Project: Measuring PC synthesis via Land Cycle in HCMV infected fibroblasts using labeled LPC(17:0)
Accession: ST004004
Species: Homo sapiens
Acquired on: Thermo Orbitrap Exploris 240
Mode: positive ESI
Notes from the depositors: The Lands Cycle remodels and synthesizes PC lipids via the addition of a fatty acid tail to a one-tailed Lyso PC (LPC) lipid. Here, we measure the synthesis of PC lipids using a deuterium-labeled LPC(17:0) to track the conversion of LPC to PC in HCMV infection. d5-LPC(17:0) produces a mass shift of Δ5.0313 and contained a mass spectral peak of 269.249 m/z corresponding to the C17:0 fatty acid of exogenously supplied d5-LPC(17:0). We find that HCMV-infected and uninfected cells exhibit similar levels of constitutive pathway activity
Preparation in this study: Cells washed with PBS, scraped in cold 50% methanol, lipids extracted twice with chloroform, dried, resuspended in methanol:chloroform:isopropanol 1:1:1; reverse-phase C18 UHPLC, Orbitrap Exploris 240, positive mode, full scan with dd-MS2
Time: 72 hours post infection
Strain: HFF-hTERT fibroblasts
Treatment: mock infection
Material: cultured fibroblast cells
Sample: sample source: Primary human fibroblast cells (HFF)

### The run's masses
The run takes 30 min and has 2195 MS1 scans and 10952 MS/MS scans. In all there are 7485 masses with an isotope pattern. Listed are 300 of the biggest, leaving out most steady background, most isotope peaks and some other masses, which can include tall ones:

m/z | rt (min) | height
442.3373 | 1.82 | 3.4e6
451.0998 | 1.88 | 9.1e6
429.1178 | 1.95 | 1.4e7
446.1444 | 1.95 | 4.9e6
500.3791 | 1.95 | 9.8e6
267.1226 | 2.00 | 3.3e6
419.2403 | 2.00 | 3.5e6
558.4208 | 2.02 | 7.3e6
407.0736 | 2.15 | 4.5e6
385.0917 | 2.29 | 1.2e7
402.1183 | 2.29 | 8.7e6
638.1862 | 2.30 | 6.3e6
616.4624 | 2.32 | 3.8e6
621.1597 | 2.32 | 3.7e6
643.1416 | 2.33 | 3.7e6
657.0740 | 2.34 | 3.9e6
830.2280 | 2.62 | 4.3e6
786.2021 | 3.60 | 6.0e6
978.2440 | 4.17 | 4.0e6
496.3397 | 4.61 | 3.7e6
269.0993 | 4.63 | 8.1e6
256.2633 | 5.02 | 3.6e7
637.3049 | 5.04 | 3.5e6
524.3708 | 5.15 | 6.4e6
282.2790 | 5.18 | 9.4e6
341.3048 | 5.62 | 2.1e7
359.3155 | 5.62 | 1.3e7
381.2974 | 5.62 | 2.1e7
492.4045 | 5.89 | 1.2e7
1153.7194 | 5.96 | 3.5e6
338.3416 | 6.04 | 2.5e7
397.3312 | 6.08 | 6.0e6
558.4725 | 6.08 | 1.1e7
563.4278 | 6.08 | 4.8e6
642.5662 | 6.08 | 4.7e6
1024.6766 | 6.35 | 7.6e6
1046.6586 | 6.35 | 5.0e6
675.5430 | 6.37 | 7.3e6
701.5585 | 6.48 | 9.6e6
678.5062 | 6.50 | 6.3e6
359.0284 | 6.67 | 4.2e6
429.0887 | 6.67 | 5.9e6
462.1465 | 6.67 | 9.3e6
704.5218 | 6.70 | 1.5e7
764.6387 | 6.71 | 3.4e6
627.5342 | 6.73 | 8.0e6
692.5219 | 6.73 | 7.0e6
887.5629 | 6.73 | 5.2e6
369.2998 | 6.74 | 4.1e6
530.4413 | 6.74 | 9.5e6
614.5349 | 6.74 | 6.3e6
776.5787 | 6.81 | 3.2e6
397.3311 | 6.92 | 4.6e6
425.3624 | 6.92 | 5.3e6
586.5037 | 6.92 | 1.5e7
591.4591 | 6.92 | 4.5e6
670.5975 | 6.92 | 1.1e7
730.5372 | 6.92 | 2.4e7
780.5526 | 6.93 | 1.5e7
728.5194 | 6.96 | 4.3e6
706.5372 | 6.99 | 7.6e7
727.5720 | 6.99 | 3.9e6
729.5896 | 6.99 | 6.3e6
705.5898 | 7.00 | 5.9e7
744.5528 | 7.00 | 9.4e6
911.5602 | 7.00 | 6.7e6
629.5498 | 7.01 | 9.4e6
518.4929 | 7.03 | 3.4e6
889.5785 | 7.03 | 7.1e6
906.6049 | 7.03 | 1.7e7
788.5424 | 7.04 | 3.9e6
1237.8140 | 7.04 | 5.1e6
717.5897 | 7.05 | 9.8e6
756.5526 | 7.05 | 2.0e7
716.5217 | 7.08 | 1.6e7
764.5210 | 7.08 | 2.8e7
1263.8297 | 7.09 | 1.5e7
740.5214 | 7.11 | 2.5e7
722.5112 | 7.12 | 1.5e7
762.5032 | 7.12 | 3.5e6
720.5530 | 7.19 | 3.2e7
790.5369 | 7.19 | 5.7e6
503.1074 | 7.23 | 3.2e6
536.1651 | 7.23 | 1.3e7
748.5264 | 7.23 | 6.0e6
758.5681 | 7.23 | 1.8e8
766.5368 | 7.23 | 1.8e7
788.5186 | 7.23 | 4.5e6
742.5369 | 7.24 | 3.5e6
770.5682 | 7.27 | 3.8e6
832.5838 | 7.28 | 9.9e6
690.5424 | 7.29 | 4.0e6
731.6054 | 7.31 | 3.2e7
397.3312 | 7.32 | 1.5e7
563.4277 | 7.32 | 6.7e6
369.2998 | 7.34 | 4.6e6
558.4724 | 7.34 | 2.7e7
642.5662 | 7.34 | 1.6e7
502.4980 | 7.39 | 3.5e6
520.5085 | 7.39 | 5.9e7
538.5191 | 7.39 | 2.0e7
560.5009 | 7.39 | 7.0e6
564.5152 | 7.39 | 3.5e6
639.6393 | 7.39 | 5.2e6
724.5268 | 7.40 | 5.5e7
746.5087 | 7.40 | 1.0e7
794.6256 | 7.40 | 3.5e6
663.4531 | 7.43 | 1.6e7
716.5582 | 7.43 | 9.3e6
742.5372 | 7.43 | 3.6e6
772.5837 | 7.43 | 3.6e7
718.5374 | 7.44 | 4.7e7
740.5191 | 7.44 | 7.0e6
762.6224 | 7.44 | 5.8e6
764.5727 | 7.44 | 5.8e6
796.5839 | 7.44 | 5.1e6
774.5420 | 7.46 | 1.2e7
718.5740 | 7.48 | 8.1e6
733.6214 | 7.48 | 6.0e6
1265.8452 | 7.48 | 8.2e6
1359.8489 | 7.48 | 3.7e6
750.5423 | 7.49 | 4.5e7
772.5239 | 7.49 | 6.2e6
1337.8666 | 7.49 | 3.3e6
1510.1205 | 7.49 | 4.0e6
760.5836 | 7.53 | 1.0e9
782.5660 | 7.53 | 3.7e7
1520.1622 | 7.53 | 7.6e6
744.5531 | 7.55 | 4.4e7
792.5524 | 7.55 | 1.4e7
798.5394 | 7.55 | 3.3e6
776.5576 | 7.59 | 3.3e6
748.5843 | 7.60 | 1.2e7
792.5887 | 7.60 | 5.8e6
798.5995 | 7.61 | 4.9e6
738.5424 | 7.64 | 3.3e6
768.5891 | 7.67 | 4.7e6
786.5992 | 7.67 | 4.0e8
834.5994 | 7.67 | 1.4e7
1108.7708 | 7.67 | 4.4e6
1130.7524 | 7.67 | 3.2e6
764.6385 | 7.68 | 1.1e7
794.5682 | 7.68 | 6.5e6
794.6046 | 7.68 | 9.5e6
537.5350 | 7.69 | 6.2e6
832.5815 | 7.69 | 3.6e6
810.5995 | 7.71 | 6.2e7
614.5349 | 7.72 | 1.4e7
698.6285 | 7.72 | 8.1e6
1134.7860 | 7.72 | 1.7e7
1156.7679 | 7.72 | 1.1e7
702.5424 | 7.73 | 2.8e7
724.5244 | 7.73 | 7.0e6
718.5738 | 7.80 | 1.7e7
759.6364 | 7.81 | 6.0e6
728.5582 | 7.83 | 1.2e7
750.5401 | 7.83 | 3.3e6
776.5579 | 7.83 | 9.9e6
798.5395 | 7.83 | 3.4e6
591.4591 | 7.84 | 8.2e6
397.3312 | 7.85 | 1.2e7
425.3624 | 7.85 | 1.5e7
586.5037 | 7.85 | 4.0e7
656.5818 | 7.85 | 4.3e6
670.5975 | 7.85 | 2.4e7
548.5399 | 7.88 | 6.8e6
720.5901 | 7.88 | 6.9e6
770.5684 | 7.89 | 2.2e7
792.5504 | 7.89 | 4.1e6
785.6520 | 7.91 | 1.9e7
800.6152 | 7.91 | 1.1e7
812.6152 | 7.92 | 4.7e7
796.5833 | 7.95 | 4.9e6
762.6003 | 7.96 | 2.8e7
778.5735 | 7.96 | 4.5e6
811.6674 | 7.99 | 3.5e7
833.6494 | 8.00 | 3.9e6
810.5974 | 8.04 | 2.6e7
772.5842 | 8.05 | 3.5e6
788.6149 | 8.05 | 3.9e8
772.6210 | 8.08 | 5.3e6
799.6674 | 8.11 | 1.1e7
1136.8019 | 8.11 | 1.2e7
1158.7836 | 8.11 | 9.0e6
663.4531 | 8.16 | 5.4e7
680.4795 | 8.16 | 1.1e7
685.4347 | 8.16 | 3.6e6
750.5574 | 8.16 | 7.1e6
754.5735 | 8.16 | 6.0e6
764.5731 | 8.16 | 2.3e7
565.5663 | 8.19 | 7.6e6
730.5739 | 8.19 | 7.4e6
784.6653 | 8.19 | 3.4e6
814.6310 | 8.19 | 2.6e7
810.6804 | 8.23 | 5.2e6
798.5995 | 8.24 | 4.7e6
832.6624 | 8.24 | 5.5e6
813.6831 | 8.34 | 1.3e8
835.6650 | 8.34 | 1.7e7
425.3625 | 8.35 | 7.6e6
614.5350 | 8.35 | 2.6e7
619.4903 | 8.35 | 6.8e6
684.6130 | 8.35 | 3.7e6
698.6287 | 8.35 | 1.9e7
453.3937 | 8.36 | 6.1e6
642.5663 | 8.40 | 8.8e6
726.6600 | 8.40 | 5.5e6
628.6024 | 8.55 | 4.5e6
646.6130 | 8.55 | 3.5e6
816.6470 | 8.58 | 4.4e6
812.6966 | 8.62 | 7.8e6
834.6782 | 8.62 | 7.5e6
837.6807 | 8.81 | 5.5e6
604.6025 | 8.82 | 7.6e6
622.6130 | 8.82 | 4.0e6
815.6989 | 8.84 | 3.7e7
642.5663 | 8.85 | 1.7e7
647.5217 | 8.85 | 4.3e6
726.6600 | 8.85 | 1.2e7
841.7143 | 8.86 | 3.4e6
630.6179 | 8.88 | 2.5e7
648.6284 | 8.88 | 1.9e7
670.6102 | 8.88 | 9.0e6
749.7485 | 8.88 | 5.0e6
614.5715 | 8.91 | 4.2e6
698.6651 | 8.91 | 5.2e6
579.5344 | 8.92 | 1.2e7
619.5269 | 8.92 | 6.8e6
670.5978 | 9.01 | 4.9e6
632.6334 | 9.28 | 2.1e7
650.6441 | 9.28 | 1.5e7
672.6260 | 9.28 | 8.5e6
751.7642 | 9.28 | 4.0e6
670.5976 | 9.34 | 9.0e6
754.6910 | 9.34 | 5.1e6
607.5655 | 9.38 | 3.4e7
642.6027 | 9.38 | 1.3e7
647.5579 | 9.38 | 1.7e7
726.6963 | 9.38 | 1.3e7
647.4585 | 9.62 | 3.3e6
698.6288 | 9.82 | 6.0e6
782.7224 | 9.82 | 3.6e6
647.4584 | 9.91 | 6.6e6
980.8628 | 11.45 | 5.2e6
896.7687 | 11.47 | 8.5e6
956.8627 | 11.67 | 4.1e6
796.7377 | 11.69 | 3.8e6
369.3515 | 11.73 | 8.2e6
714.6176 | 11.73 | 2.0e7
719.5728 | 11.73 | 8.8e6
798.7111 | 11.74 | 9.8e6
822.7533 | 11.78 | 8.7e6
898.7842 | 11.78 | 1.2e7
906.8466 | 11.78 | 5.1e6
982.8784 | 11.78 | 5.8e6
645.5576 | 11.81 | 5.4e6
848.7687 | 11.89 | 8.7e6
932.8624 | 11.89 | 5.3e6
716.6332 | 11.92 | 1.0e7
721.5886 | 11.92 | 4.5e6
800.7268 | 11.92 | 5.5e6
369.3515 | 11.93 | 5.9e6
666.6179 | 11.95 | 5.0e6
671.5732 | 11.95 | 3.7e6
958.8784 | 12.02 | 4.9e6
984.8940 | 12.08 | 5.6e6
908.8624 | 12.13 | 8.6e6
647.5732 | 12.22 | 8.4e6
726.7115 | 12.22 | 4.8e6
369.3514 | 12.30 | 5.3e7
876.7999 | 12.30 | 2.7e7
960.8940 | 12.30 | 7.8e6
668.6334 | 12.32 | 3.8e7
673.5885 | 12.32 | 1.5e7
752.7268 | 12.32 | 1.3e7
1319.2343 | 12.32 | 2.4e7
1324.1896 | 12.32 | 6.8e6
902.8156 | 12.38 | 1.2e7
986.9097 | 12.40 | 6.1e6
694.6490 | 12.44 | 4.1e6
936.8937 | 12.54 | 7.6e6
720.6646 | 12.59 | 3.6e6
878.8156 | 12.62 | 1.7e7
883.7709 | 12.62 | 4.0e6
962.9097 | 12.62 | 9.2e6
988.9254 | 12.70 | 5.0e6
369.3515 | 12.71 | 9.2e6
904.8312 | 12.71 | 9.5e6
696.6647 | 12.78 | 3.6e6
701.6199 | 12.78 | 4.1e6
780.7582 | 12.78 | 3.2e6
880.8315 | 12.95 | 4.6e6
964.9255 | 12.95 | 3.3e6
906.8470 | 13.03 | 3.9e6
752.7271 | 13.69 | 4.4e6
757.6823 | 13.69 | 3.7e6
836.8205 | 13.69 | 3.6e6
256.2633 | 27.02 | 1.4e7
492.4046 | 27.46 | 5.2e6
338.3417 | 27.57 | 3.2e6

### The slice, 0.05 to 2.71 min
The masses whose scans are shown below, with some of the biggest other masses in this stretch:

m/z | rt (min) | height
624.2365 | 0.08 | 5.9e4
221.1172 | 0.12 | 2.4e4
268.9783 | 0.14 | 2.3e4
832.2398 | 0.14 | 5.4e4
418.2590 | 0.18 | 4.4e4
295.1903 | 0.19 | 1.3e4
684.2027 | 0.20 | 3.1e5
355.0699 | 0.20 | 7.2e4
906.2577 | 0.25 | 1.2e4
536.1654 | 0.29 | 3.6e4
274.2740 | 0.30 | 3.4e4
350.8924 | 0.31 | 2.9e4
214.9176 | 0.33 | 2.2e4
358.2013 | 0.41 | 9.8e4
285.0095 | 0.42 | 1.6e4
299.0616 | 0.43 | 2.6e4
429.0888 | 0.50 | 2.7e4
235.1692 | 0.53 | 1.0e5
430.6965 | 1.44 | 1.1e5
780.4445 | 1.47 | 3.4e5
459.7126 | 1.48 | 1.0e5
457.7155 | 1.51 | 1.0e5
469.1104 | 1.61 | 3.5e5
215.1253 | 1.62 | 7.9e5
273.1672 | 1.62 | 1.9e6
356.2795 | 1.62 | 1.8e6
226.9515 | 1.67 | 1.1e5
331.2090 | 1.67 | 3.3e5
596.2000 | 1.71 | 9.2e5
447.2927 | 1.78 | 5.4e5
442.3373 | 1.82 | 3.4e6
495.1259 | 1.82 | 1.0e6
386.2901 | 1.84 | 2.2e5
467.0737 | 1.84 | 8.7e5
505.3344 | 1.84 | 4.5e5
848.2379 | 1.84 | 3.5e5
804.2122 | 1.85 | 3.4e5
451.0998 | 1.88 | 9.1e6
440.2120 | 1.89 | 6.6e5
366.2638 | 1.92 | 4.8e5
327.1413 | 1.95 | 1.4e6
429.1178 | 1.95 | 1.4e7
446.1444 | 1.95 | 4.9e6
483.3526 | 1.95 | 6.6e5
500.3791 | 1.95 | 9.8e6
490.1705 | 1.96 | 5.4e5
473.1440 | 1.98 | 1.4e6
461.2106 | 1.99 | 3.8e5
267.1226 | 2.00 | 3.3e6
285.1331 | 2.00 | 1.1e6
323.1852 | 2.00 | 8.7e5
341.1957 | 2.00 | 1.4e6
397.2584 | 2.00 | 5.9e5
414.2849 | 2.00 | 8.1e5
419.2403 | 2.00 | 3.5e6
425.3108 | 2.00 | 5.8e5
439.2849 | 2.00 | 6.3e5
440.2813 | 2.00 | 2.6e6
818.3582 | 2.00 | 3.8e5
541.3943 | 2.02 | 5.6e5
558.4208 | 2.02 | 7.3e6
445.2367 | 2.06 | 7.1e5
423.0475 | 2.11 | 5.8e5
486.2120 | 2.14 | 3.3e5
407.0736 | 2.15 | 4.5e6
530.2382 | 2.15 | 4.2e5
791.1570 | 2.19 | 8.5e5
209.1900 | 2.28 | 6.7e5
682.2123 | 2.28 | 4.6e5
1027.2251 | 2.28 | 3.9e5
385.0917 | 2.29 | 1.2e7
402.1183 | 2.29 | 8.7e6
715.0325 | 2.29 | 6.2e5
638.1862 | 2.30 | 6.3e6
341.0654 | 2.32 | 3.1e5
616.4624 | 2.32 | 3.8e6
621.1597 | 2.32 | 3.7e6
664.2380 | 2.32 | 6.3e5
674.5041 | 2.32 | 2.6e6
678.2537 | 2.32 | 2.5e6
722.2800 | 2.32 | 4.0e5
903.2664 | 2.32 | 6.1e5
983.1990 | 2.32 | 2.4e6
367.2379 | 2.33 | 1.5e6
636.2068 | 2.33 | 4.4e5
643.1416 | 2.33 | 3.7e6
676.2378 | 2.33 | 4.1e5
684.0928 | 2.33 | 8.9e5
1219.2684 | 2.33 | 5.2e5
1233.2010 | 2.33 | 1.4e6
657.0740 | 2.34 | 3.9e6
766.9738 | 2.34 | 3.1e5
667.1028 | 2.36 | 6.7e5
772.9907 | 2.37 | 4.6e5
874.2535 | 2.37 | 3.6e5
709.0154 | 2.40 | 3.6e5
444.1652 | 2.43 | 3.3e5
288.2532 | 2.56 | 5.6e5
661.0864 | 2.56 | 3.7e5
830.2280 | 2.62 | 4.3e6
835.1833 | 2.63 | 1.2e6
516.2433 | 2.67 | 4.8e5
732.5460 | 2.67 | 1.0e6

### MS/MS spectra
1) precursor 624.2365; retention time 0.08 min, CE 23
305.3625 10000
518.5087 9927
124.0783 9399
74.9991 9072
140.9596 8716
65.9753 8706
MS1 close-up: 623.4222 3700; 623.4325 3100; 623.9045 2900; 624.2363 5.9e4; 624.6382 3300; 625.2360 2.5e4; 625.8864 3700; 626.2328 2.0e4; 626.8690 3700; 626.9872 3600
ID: Ion formula probably C35H35ClN5O4+. Some main peaks are unassigned, so the spectrum may be mixed.

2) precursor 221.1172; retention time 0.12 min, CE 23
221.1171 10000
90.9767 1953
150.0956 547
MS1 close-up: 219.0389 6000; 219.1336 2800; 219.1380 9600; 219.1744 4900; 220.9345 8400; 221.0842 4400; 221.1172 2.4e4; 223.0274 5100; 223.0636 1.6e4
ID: Ion formula probably C13H17O3+. May be an in-source fragment.

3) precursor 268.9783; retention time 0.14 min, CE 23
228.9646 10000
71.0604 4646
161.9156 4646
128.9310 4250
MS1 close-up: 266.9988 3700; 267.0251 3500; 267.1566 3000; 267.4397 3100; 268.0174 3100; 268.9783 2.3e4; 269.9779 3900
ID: Reads as inorganic or metal-containing ion.

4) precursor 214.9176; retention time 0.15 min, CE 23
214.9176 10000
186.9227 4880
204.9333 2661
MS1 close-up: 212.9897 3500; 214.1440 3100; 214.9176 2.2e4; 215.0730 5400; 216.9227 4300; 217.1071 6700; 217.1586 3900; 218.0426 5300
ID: Ion formula probably C5HClNaO4S+. A better scan would help confirm this.
Peak formulas, by exact mass:
- 186.9227 C4HClNaO3S+ loss of CO
- 214.9176 C5HClNaO4S+ precursor

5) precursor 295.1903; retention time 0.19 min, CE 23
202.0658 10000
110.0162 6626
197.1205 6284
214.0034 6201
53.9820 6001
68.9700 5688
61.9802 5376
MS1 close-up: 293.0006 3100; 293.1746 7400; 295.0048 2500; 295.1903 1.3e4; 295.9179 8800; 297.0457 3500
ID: Ion formula probably C17H27O4+. A better scan would help confirm this. Some main peaks are unassigned, so the spectrum may be mixed.

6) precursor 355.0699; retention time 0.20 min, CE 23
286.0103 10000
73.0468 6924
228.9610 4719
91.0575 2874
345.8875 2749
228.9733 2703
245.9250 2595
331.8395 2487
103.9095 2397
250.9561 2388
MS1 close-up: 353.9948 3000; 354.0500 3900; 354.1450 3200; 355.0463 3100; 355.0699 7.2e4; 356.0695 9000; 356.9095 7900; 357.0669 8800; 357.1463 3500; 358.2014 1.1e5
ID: Reads as inorganic or metal-containing ion.

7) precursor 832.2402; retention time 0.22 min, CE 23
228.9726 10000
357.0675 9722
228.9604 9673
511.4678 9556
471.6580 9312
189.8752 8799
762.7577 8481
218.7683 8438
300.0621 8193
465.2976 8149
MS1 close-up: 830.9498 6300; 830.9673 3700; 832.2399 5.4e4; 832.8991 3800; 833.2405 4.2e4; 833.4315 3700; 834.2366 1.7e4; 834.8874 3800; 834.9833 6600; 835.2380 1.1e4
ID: Reads as siloxane background ion. A better scan would help confirm this.

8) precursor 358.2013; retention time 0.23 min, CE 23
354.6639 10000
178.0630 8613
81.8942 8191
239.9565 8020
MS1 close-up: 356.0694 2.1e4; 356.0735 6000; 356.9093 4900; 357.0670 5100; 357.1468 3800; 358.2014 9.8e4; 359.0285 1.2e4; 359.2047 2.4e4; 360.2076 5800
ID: Ion formula probably C21H28NO4+.

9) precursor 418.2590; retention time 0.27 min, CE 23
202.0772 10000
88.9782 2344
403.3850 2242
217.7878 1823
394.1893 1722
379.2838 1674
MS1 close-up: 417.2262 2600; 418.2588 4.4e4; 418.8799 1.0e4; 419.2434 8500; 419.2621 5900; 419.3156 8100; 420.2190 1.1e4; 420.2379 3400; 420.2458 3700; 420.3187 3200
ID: Candidate ion formulas, none certain: C24H36NO5+, score 0.15.

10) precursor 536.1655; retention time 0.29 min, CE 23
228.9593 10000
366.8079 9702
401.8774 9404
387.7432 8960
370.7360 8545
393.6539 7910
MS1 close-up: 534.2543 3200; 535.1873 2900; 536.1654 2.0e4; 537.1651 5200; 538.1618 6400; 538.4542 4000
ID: Reads as siloxane background ion. A better scan would help confirm this.

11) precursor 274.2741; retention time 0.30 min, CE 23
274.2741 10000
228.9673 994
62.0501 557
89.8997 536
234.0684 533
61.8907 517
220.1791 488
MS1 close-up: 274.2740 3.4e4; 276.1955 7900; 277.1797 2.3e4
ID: Ion formula probably C16H36NO2+.

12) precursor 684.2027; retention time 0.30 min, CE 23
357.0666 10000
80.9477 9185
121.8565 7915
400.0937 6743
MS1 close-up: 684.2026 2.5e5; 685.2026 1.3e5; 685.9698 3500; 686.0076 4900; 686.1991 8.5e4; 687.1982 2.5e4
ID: Reads as siloxane background ion. A better scan would help confirm this.

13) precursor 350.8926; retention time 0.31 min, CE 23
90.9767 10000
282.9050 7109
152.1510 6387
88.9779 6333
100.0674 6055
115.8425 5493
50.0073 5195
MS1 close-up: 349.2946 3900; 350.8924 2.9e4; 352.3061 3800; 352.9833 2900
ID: Reads as inorganic or metal-containing ion. A better scan would help confirm this.

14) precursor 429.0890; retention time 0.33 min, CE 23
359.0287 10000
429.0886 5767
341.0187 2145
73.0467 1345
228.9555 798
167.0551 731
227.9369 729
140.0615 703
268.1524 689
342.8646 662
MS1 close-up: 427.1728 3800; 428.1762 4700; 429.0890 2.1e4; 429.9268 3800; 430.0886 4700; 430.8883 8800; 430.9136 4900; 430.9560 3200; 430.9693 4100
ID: Reads as siloxane background ion.

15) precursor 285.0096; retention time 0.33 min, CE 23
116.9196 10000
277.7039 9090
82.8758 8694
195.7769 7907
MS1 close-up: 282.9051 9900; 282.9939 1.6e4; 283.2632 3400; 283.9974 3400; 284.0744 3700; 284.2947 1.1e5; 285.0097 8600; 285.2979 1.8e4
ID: Reads as inorganic or metal-containing ion. The spectrum may be mixed.

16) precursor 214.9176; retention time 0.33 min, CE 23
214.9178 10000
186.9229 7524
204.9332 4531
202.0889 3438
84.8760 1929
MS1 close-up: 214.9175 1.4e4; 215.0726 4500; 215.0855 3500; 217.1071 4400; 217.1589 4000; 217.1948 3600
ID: Reads as inorganic or metal-containing ion.

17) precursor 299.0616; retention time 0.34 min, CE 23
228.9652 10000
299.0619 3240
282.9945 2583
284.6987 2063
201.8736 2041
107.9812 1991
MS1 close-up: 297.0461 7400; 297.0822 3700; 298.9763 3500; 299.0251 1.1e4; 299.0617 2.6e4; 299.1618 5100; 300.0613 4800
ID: Reads as inorganic or metal-containing ion.

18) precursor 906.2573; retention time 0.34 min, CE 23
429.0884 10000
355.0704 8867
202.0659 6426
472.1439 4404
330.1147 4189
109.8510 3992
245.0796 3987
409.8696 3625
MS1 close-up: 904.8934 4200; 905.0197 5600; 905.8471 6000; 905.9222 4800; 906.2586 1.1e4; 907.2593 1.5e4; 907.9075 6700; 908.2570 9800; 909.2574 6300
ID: Reads as siloxane background ion. A better scan would help confirm this.

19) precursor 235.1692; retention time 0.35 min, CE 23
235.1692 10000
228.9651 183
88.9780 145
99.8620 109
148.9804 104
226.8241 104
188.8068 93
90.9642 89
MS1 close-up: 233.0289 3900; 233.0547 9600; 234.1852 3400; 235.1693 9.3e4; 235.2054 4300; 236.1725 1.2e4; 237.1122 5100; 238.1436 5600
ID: Ion formula probably C15H23O2+. A better scan would help confirm this.

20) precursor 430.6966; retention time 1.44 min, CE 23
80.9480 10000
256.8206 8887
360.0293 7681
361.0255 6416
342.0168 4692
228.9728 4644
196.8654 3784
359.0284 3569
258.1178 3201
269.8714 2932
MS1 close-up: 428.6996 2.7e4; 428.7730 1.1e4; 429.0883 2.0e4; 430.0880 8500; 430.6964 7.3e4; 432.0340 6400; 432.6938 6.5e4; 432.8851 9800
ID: Reads as inorganic or metal-containing ion. A better scan would help confirm this.

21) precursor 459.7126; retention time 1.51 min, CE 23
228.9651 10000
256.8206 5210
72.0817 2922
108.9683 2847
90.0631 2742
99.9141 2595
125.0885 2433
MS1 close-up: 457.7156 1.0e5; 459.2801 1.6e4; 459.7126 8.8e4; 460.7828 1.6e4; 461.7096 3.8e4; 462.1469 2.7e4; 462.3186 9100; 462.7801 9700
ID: Reads as inorganic or metal-containing ion.

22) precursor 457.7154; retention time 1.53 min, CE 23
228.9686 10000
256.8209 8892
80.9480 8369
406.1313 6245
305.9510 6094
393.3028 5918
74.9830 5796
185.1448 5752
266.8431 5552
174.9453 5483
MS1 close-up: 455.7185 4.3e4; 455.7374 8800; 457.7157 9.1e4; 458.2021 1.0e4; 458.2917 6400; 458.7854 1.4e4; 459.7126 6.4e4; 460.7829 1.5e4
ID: Reads as inorganic or metal-containing ion.

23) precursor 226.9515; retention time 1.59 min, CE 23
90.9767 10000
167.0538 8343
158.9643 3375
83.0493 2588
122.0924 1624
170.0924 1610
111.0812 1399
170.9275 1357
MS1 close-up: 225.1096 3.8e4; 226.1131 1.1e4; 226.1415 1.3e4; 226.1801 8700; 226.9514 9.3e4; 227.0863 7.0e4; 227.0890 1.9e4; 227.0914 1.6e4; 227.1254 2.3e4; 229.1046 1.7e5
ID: Reads as salt cluster ion. A better scan would help confirm this. The spectrum may be mixed.

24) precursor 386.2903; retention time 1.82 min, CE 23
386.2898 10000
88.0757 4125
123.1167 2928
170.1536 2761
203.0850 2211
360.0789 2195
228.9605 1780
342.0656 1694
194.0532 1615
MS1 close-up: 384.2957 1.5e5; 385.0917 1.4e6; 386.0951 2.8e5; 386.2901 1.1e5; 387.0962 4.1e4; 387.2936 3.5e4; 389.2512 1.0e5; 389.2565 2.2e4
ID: Ion formula probably C21H40NO5+. Class: Fatty Acyls. The spectrum may be mixed.
Peak formulas, by exact mass:
- 88.0757 C4H10NO+
- 123.1167 C9H15+
- 170.1536 C10H20NO+
- 386.2898 C21H40NO5+ precursor
Ranked candidates for C21H39NO5 [M+H]+:
- COC(=O)CCCCCCCCC(=O)OC1CC(C)(C)N(OC)C(C)(C)C1, p=17%
- none of these, p=83%

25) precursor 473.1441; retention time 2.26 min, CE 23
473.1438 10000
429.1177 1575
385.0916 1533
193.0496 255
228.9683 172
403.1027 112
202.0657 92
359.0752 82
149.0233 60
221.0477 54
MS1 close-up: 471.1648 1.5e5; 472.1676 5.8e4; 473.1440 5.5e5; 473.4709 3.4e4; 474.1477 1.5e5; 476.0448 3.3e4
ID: [M+H]+ of C24H24O10; a weak lead is O=C1OCCOCCOC(=O)c2cccc(c2)C(=O)OCCOCCOC(=O)c2cccc1c2 or something close to it.
Peak formulas, by exact mass:
- 193.0496 C10H9O4+
- 359.0752 C18H15O8+
- 385.0916 C20H17O8+ loss of C4H8O2
- 403.1027 C20H19O9+ loss of C4H6O
- 429.1177 C22H21O9+ loss of C2H4O
- 473.1438 C24H25O10+ precursor

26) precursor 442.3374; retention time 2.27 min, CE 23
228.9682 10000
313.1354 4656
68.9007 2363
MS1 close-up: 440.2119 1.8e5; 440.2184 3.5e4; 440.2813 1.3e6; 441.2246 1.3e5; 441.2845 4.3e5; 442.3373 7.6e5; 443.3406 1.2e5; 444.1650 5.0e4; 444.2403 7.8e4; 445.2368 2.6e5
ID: Ion formula probably C21H48NO8+. This ion alone may not settle the call.

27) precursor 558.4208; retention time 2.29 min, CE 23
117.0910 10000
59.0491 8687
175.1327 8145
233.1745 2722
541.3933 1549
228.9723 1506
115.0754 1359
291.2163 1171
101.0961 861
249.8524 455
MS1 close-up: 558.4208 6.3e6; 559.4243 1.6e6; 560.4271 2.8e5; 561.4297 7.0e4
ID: [M+NH4]+ of C27H56O10, probably PPG (9), CC(O)COC(C)COC(C)COC(C)COC(C)COC(C)COC(C)COC(C)COC(C)CO. Class: Organooxygen compounds.
Peak formulas, by exact mass:
- 59.0491 C3H7O+
- 101.0961 C6H13O+
- 115.0754 C6H11O2+
- 117.0910 C6H13O2+
- 175.1327 C9H19O3+
- 233.1745 C12H25O4+
- 291.2163 C15H31O5+
- 541.3933 C27H57O10+ loss of NH3
Ranked candidates for C27H56O10 [M+NH4]+:
- PPG (9), CC(O)COC(C)COC(C)COC(C)COC(C)COC(C)COC(C)COC(C)COC(C)CO, p=86%
- none of these, p=14%

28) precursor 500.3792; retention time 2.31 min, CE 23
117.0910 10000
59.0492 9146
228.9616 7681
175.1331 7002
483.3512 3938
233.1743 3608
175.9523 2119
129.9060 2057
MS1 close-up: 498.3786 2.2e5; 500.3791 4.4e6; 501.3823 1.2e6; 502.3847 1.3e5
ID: Best structure, with high confidence: PPG (8), CC(O)COC(C)COC(C)COC(C)COC(C)COC(C)COC(C)COC(C)CO (C24H50O9, [M+NH4]+). Class: Organooxygen compounds.
Peak formulas, by exact mass:
- 59.0492 C3H7O+
- 117.0910 C6H13O2+
- 175.1331 C9H19O3+
- 233.1743 C12H25O4+
- 483.3512 C24H51O9+ loss of NH3
Ranked candidates for C24H50O9 [M+NH4]+:
- PPG (8), CC(O)COC(C)COC(C)COC(C)COC(C)COC(C)COC(C)COC(C)CO, p=90%
- none of these, p=10%

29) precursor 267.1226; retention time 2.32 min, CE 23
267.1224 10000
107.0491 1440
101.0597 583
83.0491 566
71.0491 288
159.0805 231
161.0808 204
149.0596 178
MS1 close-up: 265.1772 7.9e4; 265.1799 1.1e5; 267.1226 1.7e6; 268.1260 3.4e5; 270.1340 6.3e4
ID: Composition C14H19O5+; not identified further.
Peak formulas, by exact mass:
- 71.0491 C4H7O+
- 83.0491 C5H7O+
- 101.0597 C5H9O2+
- 107.0491 C7H7O+
- 149.0596 C9H9O2+
- 159.0805 C11H11O+
- 161.0808 C7H13O4+
- 267.1224 C14H19O5+ precursor

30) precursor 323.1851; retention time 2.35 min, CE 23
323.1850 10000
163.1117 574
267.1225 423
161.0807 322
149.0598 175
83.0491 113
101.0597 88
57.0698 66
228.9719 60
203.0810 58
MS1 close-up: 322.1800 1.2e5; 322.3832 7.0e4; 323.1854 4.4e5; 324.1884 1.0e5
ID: Ion formula probably C18H27O5+.
Peak formulas, by exact mass:
- 57.0698 C4H9+
- 83.0491 C5H7O+
- 101.0597 C5H9O2+
- 149.0598 C9H9O2+
- 161.0807 C7H13O4+
- 163.1117 C11H15O+
- 267.1225 C14H19O5+ loss of C4H8
- 323.1850 C18H27O5+ precursor

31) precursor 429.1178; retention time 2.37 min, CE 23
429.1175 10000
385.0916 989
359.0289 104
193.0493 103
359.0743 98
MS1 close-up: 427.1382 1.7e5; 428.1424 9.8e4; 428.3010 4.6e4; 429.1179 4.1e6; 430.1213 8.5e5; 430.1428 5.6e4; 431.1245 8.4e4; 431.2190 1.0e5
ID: Reads as siloxane background ion. A better scan would help confirm this.

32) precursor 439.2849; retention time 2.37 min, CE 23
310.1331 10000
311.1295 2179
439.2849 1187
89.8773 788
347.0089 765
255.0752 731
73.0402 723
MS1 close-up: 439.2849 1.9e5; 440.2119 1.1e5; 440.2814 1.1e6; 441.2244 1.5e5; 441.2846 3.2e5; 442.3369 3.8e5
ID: Candidate ion formulas, none certain: C29H35N4+, score 0.62. If C29H35N4+: fragment formulas: 311.1295 C20H15N4+, 310.1331 C21H16N3+.

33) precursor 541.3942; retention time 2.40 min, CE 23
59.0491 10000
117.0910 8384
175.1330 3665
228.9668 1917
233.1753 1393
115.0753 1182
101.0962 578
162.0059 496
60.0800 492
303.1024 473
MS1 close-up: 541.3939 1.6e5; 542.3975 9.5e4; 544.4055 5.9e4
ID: Comes out with scan 27, and the two masses fit one molecule, C27H56O10, as [M+NH4]+ there and [M+H]+ here. Level 3: C27H56O10 | [M+H]+ | PPG (9) or isomer | CC(O)COC(C)COC(C)COC(C)COC(C)COC(C)COC(C)COC(C)COC(C)CO.
Peak formulas, by exact mass:
- 59.0491 C3H7O+
- 101.0962 C6H13O+
- 115.0753 C6H11O2+
- 117.0910 C6H13O2+
- 175.1330 C9H19O3+
- 233.1753 C12H25O4+

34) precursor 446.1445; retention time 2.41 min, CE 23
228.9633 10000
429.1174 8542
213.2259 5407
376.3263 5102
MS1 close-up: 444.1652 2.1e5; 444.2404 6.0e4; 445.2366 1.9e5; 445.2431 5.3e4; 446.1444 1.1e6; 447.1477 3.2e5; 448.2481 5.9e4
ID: Ion formula probably C22H24NO9+. This ion alone may not settle the call.

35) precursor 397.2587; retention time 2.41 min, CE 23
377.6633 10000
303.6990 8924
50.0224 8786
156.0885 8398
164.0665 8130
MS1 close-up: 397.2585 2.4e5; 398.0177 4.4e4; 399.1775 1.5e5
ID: Ion formula probably C22H37O6+. A better scan would help confirm this.

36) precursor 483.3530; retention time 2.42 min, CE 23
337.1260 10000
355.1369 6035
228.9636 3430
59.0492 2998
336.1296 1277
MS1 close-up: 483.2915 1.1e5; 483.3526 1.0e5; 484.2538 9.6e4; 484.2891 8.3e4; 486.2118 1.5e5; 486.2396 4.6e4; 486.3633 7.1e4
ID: Elutes with scan 28, and together they fit one molecule, C24H50O9, as [M+NH4]+ there and [M+H]+ here. The ion is then C24H51O9+.

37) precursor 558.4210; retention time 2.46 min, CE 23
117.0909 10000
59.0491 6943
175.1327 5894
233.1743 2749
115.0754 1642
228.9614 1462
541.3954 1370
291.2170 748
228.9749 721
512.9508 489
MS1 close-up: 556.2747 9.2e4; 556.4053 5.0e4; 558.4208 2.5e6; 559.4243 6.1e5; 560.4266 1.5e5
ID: [M+NH4]+ of C27H56O10, probably PPG (9), CC(O)COC(C)COC(C)COC(C)COC(C)COC(C)COC(C)COC(C)COC(C)CO.
Peak formulas, by exact mass:
- 59.0491 C3H7O+
- 115.0754 C6H11O2+
- 117.0909 C6H13O2+
- 175.1327 C9H19O3+
- 233.1743 C12H25O4+
- 291.2170 C15H31O5+
- 541.3954 C27H57O10+ loss of NH3
Ranked candidates for C27H56O10 [M+NH4]+:
- PPG (9), CC(O)COC(C)COC(C)COC(C)COC(C)COC(C)COC(C)COC(C)COC(C)CO, p=86%
- none of these, p=14%

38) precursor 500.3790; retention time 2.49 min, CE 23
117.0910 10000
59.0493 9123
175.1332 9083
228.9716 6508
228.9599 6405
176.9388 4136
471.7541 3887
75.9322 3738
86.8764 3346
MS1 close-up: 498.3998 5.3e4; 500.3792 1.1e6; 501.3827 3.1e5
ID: Tentatively PPG (8), CC(O)COC(C)COC(C)COC(C)COC(C)COC(C)COC(C)COC(C)CO (C24H50O9, [M+NH4]+).
Peak formulas, by exact mass:
- 59.0493 C3H7O+
- 117.0910 C6H13O2+
- 175.1332 C9H19O3+
Ranked candidates for C24H50O9 [M+NH4]+:
- PPG (8), CC(O)COC(C)COC(C)COC(C)COC(C)COC(C)COC(C)COC(C)CO, p=57%
- none of these, p=43%

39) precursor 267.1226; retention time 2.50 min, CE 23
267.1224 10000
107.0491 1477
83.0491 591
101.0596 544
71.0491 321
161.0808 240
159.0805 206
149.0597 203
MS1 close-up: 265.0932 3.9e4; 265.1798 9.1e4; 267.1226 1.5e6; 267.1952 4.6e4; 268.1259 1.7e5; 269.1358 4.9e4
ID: Composition C14H19O5+; not identified further.
Peak formulas, by exact mass:
- 71.0491 C4H7O+
- 83.0491 C5H7O+
- 101.0596 C5H9O2+
- 107.0491 C7H7O+
- 149.0597 C9H9O2+
- 159.0805 C11H11O+
- 161.0808 C7H13O4+
- 267.1224 C14H19O5+ precursor

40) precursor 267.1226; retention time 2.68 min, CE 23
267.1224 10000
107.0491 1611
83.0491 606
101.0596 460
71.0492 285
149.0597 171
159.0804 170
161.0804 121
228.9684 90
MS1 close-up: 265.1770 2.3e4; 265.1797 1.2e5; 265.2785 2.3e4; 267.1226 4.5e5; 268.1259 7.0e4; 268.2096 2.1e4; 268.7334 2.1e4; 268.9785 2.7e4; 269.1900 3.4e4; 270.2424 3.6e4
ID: Composition C14H19O5+; not identified further.
Peak formulas, by exact mass:
- 71.0492 C4H7O+
- 83.0491 C5H7O+
- 101.0596 C5H9O2+
- 107.0491 C7H7O+
- 149.0597 C9H9O2+
- 159.0804 C11H11O+
- 161.0804 C7H13O4+
- 267.1224 C14H19O5+ precursor

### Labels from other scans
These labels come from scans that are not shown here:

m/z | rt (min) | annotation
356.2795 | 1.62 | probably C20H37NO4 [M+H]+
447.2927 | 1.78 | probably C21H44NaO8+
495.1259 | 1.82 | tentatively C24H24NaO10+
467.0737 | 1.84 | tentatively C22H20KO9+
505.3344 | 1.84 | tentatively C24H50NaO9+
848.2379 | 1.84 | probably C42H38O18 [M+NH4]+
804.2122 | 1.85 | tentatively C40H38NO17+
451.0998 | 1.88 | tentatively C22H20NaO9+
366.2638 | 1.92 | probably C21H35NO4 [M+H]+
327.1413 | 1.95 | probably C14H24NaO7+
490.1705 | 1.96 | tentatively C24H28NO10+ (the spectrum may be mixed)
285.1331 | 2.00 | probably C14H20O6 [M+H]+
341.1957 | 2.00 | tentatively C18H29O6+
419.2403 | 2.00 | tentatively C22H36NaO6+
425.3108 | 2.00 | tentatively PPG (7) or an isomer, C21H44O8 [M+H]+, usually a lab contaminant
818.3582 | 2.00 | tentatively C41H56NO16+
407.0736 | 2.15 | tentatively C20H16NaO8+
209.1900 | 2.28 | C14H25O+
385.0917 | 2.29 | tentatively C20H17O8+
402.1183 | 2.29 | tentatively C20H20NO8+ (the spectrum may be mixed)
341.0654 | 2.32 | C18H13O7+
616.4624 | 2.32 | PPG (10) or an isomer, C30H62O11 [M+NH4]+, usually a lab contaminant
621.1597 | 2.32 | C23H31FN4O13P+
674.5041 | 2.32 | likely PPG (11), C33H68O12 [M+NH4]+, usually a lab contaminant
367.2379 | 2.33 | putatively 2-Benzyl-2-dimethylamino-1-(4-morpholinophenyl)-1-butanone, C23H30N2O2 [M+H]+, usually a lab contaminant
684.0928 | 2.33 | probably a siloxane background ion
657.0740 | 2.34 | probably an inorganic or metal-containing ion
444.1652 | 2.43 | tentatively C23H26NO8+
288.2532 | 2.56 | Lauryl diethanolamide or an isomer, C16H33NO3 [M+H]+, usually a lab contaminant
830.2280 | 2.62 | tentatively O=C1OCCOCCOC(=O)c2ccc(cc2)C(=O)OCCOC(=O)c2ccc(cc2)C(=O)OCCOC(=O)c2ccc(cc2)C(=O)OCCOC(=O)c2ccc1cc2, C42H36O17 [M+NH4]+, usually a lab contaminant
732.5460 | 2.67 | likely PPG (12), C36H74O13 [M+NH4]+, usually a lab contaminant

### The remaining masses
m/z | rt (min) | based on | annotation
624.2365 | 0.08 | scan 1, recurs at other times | tentatively C35H35ClN5O4+ (the spectrum may be mixed) (perhaps background, or a peak's tail)
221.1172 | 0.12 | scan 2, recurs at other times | tentatively C13H17O3+ (perhaps background, or a peak's tail)
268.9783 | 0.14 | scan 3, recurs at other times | probably an inorganic or metal-containing ion (perhaps background, or a peak's tail)
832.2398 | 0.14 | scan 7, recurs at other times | probably a siloxane background ion (perhaps background, or a peak's tail)
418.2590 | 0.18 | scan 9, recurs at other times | unknown (perhaps background, or a peak's tail)
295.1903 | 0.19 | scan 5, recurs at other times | tentatively C17H27O4+ (the spectrum may be mixed) (perhaps background, or a peak's tail)
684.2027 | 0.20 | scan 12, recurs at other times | probably a siloxane background ion (perhaps background, or a peak's tail)
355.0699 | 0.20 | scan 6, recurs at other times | probably an inorganic or metal-containing ion (perhaps background, or a peak's tail)
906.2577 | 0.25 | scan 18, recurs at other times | probably a siloxane background ion (perhaps background, or a peak's tail)
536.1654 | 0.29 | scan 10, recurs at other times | probably a siloxane background ion (perhaps background, or a peak's tail)
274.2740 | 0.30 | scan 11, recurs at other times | tentatively C16H36NO2+ (perhaps background, or a peak's tail)
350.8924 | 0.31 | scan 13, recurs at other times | probably an inorganic or metal-containing ion (perhaps background, or a peak's tail)
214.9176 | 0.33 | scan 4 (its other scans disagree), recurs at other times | tentatively C5HClNaO4S+ (perhaps background, or a peak's tail)
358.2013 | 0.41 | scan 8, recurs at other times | tentatively C21H28NO4+ (perhaps background, or a peak's tail)
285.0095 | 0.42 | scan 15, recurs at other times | probably an inorganic or metal-containing ion (perhaps background, or a peak's tail)
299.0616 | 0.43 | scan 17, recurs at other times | probably an inorganic or metal-containing ion (perhaps background, or a peak's tail)
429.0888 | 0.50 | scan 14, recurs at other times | probably a siloxane background ion (perhaps background, or a peak's tail)
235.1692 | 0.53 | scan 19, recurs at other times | tentatively C15H23O2+ (perhaps background, or a peak's tail)
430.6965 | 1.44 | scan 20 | probably an inorganic or metal-containing ion
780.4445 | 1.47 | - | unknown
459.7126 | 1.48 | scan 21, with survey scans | probably an isotope peak of 457.7155
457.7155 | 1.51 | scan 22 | probably an inorganic or metal-containing ion
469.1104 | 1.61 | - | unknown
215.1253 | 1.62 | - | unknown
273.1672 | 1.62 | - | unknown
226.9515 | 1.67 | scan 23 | probably a salt cluster ion
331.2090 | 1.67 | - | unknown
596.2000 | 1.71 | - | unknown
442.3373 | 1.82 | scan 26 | tentatively C21H48NO8+
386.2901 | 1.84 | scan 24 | tentatively C21H40NO5+ (the spectrum may be mixed)
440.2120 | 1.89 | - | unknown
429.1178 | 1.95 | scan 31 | probably a siloxane background ion
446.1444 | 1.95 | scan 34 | tentatively C22H24NO9+
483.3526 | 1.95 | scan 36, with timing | probably [M+H]+ of the molecule that gives 500.3791 (PPG (8)), usually a lab contaminant
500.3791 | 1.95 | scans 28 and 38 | PPG (8), C24H50O9 [M+NH4]+, usually a lab contaminant
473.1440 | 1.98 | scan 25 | tentatively O=C1OCCOCCOC(=O)c2cccc(c2)C(=O)OCCOCCOC(=O)c2cccc1c2 or an isomer, C24H24O10 [M+H]+, usually a lab contaminant
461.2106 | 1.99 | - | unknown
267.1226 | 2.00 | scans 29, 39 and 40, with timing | probably [M+H-H2O]+ of the molecule that gives 285.1331 (C14H20O6)
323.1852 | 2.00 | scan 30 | tentatively C18H27O5+
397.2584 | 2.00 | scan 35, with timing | probably [M+H]+ of the molecule that gives 419.2403 (tentatively C22H36O6)
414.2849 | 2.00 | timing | probably [M+NH4]+ of the molecule that gives 419.2403 (tentatively C22H36O6)
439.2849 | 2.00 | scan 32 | unknown
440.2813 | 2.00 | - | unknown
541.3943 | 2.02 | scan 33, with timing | probably [M+H]+ of the molecule that gives 558.4208 (likely PPG (9)), usually a lab contaminant
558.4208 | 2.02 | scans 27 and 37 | likely PPG (9), C27H56O10 [M+NH4]+, usually a lab contaminant
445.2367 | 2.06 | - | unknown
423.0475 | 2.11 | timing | probably [M+K]+ of the molecule that gives 407.0736 (tentatively C20H16O8)
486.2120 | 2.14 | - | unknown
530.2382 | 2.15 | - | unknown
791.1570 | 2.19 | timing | probably [2M+Na]+ of the molecule that gives 407.0736 (tentatively C20H16O8)
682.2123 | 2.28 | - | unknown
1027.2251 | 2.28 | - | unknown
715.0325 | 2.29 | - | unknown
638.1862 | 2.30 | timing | probably [M+NH4]+ of the molecule that gives 621.1597 (C23H30FN4O13P)
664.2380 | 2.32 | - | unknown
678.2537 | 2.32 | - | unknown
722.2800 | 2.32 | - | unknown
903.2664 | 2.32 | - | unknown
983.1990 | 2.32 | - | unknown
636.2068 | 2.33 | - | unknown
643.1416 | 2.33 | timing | probably [M+Na]+ of the molecule that gives 621.1597 (C23H30FN4O13P)
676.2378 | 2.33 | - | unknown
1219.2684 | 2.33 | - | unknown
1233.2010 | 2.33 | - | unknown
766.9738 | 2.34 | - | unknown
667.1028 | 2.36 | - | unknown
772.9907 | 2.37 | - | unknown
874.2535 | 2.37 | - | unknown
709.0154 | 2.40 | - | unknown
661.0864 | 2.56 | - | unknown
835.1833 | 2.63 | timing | probably [M+Na]+ of the molecule that gives 830.2280 (C42H36O17), usually a lab contaminant
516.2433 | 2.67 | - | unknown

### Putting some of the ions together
- At 1.95 min, 2 masses probably come from one molecule, PPG (8) (C24H50O9), usually a lab contaminant: 500.3791 [M+NH4]+ and 483.3526 [M+H]+.
- At 2.00 min, 2 masses probably come from one molecule, C14H20O6: 285.1331 [M+H]+ and 267.1226 [M+H-H2O]+.
- At 2.00 min, 3 masses probably come from one molecule, C22H36O6: 419.2403 [M+Na]+, 397.2584 [M+H]+ and 414.2849 [M+NH4]+.
- At 2.02 min, 2 masses probably come from one molecule, likely PPG (9) (C27H56O10), usually a lab contaminant: 558.4208 [M+NH4]+ and 541.3943 [M+H]+.
- At 2.15 min, 3 masses probably come from one molecule, C20H16O8: 407.0736 [M+Na]+, 423.0475 [M+K]+ and 791.1570 [2M+Na]+.
- At 2.32 min, 3 masses probably come from one molecule, C23H30FN4O13P: 621.1597 [M+H]+, 643.1416 [M+Na]+ and 638.1862 [M+NH4]+.
- At 2.62 min, 2 masses probably come from one molecule, tentatively O=C1OCCOCCOC(=O)c2ccc(cc2)C(=O)OCCOC(=O)c2ccc(cc2)C(=O)OCCOC(=O)c2ccc(cc2)C(=O)OCCOC(=O)c2ccc1cc2 (C42H36O17), usually a lab contaminant: 830.2280 [M+NH4]+ and 835.1833 [M+Na]+.